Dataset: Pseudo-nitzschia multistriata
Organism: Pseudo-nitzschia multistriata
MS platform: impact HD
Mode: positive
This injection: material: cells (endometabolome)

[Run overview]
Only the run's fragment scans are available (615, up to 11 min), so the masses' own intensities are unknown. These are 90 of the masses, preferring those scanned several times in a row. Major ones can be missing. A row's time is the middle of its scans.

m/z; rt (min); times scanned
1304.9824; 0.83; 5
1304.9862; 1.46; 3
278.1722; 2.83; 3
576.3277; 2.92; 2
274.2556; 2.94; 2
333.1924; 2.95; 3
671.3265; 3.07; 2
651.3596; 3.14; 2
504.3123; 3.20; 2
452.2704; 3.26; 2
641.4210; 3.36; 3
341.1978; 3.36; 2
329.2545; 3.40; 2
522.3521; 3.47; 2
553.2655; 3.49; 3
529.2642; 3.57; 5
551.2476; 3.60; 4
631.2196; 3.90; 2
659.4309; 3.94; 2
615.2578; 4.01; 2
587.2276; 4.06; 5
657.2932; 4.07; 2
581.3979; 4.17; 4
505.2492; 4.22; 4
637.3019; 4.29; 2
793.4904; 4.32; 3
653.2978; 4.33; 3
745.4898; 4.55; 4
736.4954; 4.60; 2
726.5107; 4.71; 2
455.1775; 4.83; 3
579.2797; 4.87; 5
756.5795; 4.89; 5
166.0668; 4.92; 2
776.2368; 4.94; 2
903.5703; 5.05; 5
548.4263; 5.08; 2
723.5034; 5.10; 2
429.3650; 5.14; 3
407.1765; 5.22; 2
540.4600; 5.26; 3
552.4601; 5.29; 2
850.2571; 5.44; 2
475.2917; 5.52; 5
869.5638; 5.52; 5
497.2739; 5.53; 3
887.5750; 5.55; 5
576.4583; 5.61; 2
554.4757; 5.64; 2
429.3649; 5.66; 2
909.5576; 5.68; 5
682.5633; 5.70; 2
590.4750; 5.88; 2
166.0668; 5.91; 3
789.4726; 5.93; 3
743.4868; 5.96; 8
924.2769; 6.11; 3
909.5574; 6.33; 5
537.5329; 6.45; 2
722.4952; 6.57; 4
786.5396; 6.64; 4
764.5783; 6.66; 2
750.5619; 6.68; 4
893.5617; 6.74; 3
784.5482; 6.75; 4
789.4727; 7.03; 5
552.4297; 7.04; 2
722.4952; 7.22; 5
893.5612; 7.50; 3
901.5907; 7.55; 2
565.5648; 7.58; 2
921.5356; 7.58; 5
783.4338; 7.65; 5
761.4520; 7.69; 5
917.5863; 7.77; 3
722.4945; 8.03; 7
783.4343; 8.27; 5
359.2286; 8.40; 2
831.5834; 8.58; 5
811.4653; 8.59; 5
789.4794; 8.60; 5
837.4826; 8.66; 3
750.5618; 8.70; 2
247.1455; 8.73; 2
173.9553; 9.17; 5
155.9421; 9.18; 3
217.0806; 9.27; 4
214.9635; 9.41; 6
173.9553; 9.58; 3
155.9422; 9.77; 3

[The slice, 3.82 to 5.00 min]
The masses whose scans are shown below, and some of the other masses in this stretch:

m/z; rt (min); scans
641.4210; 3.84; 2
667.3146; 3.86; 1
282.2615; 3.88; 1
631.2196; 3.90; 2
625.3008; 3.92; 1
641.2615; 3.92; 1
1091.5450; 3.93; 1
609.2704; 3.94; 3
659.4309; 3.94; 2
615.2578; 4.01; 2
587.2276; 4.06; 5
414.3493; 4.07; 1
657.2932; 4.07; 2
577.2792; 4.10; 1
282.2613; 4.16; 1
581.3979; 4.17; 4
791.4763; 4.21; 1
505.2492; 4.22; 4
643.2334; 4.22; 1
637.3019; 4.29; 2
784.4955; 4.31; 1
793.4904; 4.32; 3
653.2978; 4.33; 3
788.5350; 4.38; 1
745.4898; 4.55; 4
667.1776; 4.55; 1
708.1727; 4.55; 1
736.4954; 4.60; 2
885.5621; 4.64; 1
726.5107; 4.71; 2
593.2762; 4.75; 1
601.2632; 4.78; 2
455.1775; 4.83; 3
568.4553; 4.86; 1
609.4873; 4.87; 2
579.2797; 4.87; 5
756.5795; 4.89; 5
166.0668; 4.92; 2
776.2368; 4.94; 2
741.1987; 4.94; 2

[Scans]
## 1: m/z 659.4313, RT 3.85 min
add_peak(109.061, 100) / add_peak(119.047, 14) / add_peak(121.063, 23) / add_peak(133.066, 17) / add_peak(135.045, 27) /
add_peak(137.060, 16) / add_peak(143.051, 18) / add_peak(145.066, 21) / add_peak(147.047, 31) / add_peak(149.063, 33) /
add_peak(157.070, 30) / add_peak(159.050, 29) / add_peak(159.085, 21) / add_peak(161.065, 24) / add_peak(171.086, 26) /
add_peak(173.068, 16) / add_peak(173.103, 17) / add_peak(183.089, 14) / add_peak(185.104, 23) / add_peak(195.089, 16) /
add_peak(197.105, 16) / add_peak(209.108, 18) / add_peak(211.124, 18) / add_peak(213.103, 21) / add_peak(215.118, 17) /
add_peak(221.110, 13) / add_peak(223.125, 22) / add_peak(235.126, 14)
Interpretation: Small ions: 173.103 C6H13N4O2+, 137.060 C8H9O2+.

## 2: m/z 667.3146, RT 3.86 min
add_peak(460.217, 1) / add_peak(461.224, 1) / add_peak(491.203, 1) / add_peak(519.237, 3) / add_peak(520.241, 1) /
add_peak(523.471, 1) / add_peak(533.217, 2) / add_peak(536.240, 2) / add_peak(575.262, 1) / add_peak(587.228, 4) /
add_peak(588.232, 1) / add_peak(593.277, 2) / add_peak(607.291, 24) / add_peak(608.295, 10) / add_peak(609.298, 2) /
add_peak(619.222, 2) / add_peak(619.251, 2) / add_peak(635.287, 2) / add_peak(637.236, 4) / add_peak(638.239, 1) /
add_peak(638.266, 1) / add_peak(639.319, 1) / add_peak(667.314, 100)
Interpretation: Fragments: 635.287 C37H39N4O6+, 607.291 C36H39N4O5+, 587.228 C35H31N4O5+, 536.240 C29H34N3O7+. Tentative composition C38H43N4O7+. (p = 0.62)

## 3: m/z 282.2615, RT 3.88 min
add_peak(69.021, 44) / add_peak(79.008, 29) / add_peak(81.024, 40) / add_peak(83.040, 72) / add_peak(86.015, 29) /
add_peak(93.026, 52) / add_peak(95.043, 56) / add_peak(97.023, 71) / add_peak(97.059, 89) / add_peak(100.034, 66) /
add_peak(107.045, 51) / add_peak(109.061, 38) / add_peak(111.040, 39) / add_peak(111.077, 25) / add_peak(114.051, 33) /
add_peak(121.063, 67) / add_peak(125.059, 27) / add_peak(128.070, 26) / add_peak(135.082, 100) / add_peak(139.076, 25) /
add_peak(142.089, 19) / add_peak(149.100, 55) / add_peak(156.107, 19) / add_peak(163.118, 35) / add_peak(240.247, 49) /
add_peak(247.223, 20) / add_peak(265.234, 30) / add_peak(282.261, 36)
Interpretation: Precursor loses NH3 to 265.234, H2O + NH3 to 247.223.

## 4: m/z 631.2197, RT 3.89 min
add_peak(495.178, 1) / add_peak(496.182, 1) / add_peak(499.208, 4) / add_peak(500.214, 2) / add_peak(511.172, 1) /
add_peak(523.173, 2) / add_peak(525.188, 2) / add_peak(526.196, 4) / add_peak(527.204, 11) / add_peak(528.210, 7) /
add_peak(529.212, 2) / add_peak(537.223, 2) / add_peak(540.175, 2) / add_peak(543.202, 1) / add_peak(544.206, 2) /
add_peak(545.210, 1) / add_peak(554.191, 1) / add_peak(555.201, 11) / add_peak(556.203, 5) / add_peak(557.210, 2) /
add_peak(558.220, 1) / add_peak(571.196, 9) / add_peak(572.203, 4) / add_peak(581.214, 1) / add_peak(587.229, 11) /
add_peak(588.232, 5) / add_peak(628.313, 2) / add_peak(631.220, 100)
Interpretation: Ion C36H31N4O7+, likely [M+H]+ of C36H30N4O7; structure open.

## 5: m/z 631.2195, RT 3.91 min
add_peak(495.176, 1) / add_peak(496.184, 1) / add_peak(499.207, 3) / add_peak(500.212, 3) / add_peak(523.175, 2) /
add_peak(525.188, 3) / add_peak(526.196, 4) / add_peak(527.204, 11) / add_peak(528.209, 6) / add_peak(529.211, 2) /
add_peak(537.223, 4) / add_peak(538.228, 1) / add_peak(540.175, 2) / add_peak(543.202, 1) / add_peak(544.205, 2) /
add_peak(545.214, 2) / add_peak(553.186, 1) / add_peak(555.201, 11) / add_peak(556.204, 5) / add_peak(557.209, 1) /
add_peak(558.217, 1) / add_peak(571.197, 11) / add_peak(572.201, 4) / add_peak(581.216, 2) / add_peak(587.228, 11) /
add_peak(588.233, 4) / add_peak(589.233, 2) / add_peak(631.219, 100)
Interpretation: Ion C36H31N4O7+, likely [M+H]+ of C36H30N4O7; structure open.

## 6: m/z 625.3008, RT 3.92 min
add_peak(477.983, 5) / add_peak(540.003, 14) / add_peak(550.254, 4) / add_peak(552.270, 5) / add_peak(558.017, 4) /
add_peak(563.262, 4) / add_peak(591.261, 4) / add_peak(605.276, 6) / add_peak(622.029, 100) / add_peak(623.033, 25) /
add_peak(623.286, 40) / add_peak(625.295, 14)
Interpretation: Tentative composition C36H41N4O6+. A better scan would help confirm this. Some main peaks are unassigned, so the spectrum may be mixed.

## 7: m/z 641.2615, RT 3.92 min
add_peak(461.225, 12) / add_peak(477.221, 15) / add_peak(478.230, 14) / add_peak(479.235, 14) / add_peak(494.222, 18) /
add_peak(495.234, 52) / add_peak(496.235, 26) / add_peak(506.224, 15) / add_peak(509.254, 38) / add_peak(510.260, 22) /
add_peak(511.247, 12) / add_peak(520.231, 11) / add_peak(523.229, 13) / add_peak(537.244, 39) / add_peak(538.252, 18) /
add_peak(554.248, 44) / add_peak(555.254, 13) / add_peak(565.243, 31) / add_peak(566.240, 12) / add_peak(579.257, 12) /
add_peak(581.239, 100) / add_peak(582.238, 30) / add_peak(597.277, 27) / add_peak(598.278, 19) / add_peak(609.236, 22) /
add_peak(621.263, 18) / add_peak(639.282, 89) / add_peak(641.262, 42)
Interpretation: Tentative composition C35H37N4O8+.

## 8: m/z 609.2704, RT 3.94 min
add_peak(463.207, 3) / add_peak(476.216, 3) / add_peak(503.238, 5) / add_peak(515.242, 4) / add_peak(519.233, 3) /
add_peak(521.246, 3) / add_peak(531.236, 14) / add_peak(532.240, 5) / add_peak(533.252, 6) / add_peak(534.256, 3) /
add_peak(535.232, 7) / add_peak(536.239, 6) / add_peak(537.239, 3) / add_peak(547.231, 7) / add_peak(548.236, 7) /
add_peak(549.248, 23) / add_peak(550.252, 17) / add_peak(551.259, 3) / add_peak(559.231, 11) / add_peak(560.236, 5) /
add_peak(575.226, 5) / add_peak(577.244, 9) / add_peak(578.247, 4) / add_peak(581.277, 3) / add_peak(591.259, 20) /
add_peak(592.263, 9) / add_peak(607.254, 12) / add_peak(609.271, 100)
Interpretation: Tentative composition C34H41O10+. (p = 0.82)

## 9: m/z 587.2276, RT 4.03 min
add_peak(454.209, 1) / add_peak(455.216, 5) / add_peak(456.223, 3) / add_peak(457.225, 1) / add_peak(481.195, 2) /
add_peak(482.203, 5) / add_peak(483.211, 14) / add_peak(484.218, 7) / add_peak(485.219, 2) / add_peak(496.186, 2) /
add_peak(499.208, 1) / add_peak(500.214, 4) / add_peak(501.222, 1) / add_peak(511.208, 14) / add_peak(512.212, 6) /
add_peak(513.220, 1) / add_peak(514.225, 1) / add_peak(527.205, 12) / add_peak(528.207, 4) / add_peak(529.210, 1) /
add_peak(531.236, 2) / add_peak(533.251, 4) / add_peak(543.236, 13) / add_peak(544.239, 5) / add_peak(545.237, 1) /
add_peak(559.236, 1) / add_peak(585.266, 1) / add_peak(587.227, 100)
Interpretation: Formula candidates: C26H39N2O11S+, score 0.27. Precursor loses CO2 to 543.236, C2H4O2 to 527.205.

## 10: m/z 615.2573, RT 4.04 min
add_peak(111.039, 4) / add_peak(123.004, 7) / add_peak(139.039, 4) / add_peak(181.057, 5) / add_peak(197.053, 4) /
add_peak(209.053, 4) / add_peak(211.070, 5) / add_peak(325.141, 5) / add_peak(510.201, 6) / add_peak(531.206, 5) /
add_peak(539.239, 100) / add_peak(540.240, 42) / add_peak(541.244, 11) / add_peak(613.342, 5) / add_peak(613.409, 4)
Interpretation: Peaks explained: 539.239 C32H36NaO6+, 325.141 C18H22NaO4+, 123.004 C4H4NaO3+. Tentative composition C34H40NaO9+. (p = 0.66).
Candidates for C34H40O9 [M+Na]+, with the chance of each:
- COc1cc(CC2CC#CC3CCCC34CCC(C4)Oc3cc(cc(O)c3O)C3CC(OC(=O)CO)CC2O3)ccc1O (in silico): 0.17
- other: 0.83

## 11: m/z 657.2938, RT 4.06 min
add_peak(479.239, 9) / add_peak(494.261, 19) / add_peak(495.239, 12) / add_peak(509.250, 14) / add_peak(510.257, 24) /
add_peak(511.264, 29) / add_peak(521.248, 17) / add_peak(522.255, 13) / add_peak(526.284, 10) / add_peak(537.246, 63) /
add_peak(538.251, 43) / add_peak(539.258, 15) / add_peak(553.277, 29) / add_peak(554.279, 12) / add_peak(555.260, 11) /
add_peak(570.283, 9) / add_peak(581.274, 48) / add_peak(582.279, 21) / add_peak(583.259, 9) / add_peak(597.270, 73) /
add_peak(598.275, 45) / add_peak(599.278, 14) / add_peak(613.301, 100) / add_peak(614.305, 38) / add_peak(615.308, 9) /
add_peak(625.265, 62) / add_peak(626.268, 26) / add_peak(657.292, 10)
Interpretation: Tentative composition C36H41N4O8+. Another ion of the same compound would help confirm this. (p = 0.62)

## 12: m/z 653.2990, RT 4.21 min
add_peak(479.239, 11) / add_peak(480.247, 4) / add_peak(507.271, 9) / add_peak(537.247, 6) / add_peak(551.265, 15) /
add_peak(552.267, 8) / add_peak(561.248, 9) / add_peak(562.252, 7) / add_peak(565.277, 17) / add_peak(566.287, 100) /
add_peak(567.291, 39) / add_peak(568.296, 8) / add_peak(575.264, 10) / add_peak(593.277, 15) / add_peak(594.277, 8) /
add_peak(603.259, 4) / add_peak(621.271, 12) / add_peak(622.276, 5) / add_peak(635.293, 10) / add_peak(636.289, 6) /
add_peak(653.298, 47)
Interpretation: Assigned product ions: 621.271 C36H37N4O6+, 603.259 C36H35N4O5+, 575.264 C35H35N4O4+, 561.248 C34H33N4O4+, 551.265 C33H35N4O4+. Ion C37H41N4O7+, likely [M+H]+ of C37H40N4O7; structure open.

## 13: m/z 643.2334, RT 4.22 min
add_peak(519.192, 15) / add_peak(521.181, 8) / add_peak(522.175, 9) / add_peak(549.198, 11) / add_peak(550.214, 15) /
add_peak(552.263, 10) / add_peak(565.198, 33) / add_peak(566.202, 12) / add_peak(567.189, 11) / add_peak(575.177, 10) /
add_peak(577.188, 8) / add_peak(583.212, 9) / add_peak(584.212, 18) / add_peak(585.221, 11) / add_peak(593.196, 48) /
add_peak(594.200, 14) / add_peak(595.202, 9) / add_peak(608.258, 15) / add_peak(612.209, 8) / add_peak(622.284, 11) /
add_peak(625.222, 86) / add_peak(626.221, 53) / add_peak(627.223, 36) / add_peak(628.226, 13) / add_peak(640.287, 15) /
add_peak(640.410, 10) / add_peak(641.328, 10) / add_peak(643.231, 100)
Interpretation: Precursor loses H2O to 625.222, C2H4O2 to 583.212.

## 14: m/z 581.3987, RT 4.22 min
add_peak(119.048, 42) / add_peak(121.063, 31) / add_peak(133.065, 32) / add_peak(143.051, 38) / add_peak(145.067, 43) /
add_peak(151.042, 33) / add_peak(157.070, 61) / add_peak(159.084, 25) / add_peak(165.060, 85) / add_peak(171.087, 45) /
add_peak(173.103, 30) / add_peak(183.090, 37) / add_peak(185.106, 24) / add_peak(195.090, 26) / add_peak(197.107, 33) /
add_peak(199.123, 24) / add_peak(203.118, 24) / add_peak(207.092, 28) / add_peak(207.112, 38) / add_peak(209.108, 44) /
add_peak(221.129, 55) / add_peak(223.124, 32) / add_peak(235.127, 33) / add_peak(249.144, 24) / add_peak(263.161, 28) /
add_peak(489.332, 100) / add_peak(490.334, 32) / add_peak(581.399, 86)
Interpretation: Small ions: 173.103 C6H13N4O2+.

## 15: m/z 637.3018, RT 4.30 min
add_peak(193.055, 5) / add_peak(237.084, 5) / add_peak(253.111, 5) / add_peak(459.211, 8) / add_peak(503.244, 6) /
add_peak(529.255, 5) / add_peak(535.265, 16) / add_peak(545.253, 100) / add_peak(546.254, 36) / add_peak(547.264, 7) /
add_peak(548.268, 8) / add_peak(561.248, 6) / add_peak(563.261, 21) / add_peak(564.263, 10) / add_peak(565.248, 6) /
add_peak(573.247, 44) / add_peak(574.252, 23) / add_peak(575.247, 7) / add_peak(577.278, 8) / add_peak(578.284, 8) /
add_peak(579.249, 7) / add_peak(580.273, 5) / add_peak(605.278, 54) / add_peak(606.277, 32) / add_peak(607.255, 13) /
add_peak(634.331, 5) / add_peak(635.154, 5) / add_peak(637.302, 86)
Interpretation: Ion C37H41N4O6+, likely [M+H]+ of C37H40N4O6; structure open.

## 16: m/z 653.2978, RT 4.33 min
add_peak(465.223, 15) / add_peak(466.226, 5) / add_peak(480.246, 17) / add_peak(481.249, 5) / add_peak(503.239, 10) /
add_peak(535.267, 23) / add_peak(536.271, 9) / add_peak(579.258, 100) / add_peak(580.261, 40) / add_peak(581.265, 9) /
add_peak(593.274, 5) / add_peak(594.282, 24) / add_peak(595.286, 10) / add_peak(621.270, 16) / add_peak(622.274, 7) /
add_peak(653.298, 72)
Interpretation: Ion C37H41N4O7+, likely [M+H]+ of C37H40N4O7; structure open.

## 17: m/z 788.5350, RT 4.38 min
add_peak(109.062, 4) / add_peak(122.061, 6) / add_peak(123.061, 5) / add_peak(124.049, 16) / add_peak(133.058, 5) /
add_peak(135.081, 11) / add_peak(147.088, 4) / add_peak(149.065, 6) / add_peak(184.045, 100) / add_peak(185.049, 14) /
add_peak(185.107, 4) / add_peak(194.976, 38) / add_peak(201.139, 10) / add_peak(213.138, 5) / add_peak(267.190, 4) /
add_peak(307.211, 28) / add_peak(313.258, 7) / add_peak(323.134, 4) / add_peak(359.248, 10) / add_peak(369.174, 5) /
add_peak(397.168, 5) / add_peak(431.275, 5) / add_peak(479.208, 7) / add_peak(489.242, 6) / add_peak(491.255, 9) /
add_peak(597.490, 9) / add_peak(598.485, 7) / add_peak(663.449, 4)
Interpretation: Small ions: 135.081 C9H11O+, 122.061 C7H8NO+.

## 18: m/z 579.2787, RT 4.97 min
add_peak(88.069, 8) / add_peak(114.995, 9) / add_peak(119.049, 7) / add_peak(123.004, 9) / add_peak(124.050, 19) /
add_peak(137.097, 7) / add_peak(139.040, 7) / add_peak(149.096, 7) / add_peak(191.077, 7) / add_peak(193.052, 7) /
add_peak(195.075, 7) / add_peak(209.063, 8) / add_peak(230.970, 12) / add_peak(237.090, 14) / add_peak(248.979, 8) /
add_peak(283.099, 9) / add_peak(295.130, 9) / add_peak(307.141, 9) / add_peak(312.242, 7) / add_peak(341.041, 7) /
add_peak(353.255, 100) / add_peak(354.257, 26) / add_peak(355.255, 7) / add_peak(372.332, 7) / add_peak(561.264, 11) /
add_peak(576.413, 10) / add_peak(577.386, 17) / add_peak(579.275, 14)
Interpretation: Small ions: 149.096 C10H13O+, 137.097 C9H13O+.

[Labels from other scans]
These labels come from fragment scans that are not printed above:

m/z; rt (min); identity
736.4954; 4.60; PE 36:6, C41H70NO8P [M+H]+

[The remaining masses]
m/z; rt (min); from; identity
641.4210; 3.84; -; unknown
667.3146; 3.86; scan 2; tentatively C38H43N4O7+
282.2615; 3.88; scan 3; unknown
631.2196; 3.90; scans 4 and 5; probably C36H30N4O7 [M+H]+
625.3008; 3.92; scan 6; tentatively C36H41N4O6+ (the spectrum may be mixed)
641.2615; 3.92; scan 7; tentatively C35H37N4O8+
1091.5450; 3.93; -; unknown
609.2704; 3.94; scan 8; tentatively C34H41O10+
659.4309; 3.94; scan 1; unknown
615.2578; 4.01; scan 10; tentatively C34H40NaO9+
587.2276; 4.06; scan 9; unknown
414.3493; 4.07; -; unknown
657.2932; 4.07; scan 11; tentatively C36H41N4O8+
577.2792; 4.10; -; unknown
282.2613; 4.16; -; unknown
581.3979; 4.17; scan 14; unknown
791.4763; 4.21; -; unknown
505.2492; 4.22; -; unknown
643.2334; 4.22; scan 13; unknown
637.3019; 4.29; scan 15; probably C37H40N4O6 [M+H]+
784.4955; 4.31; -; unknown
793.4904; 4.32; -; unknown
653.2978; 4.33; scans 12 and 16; probably C37H40N4O7 [M+H]+
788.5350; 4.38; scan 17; unknown
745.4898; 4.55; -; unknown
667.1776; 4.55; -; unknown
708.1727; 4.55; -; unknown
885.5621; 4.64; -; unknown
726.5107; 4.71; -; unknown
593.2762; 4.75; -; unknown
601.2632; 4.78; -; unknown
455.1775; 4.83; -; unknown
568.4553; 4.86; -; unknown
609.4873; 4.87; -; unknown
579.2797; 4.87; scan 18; unknown
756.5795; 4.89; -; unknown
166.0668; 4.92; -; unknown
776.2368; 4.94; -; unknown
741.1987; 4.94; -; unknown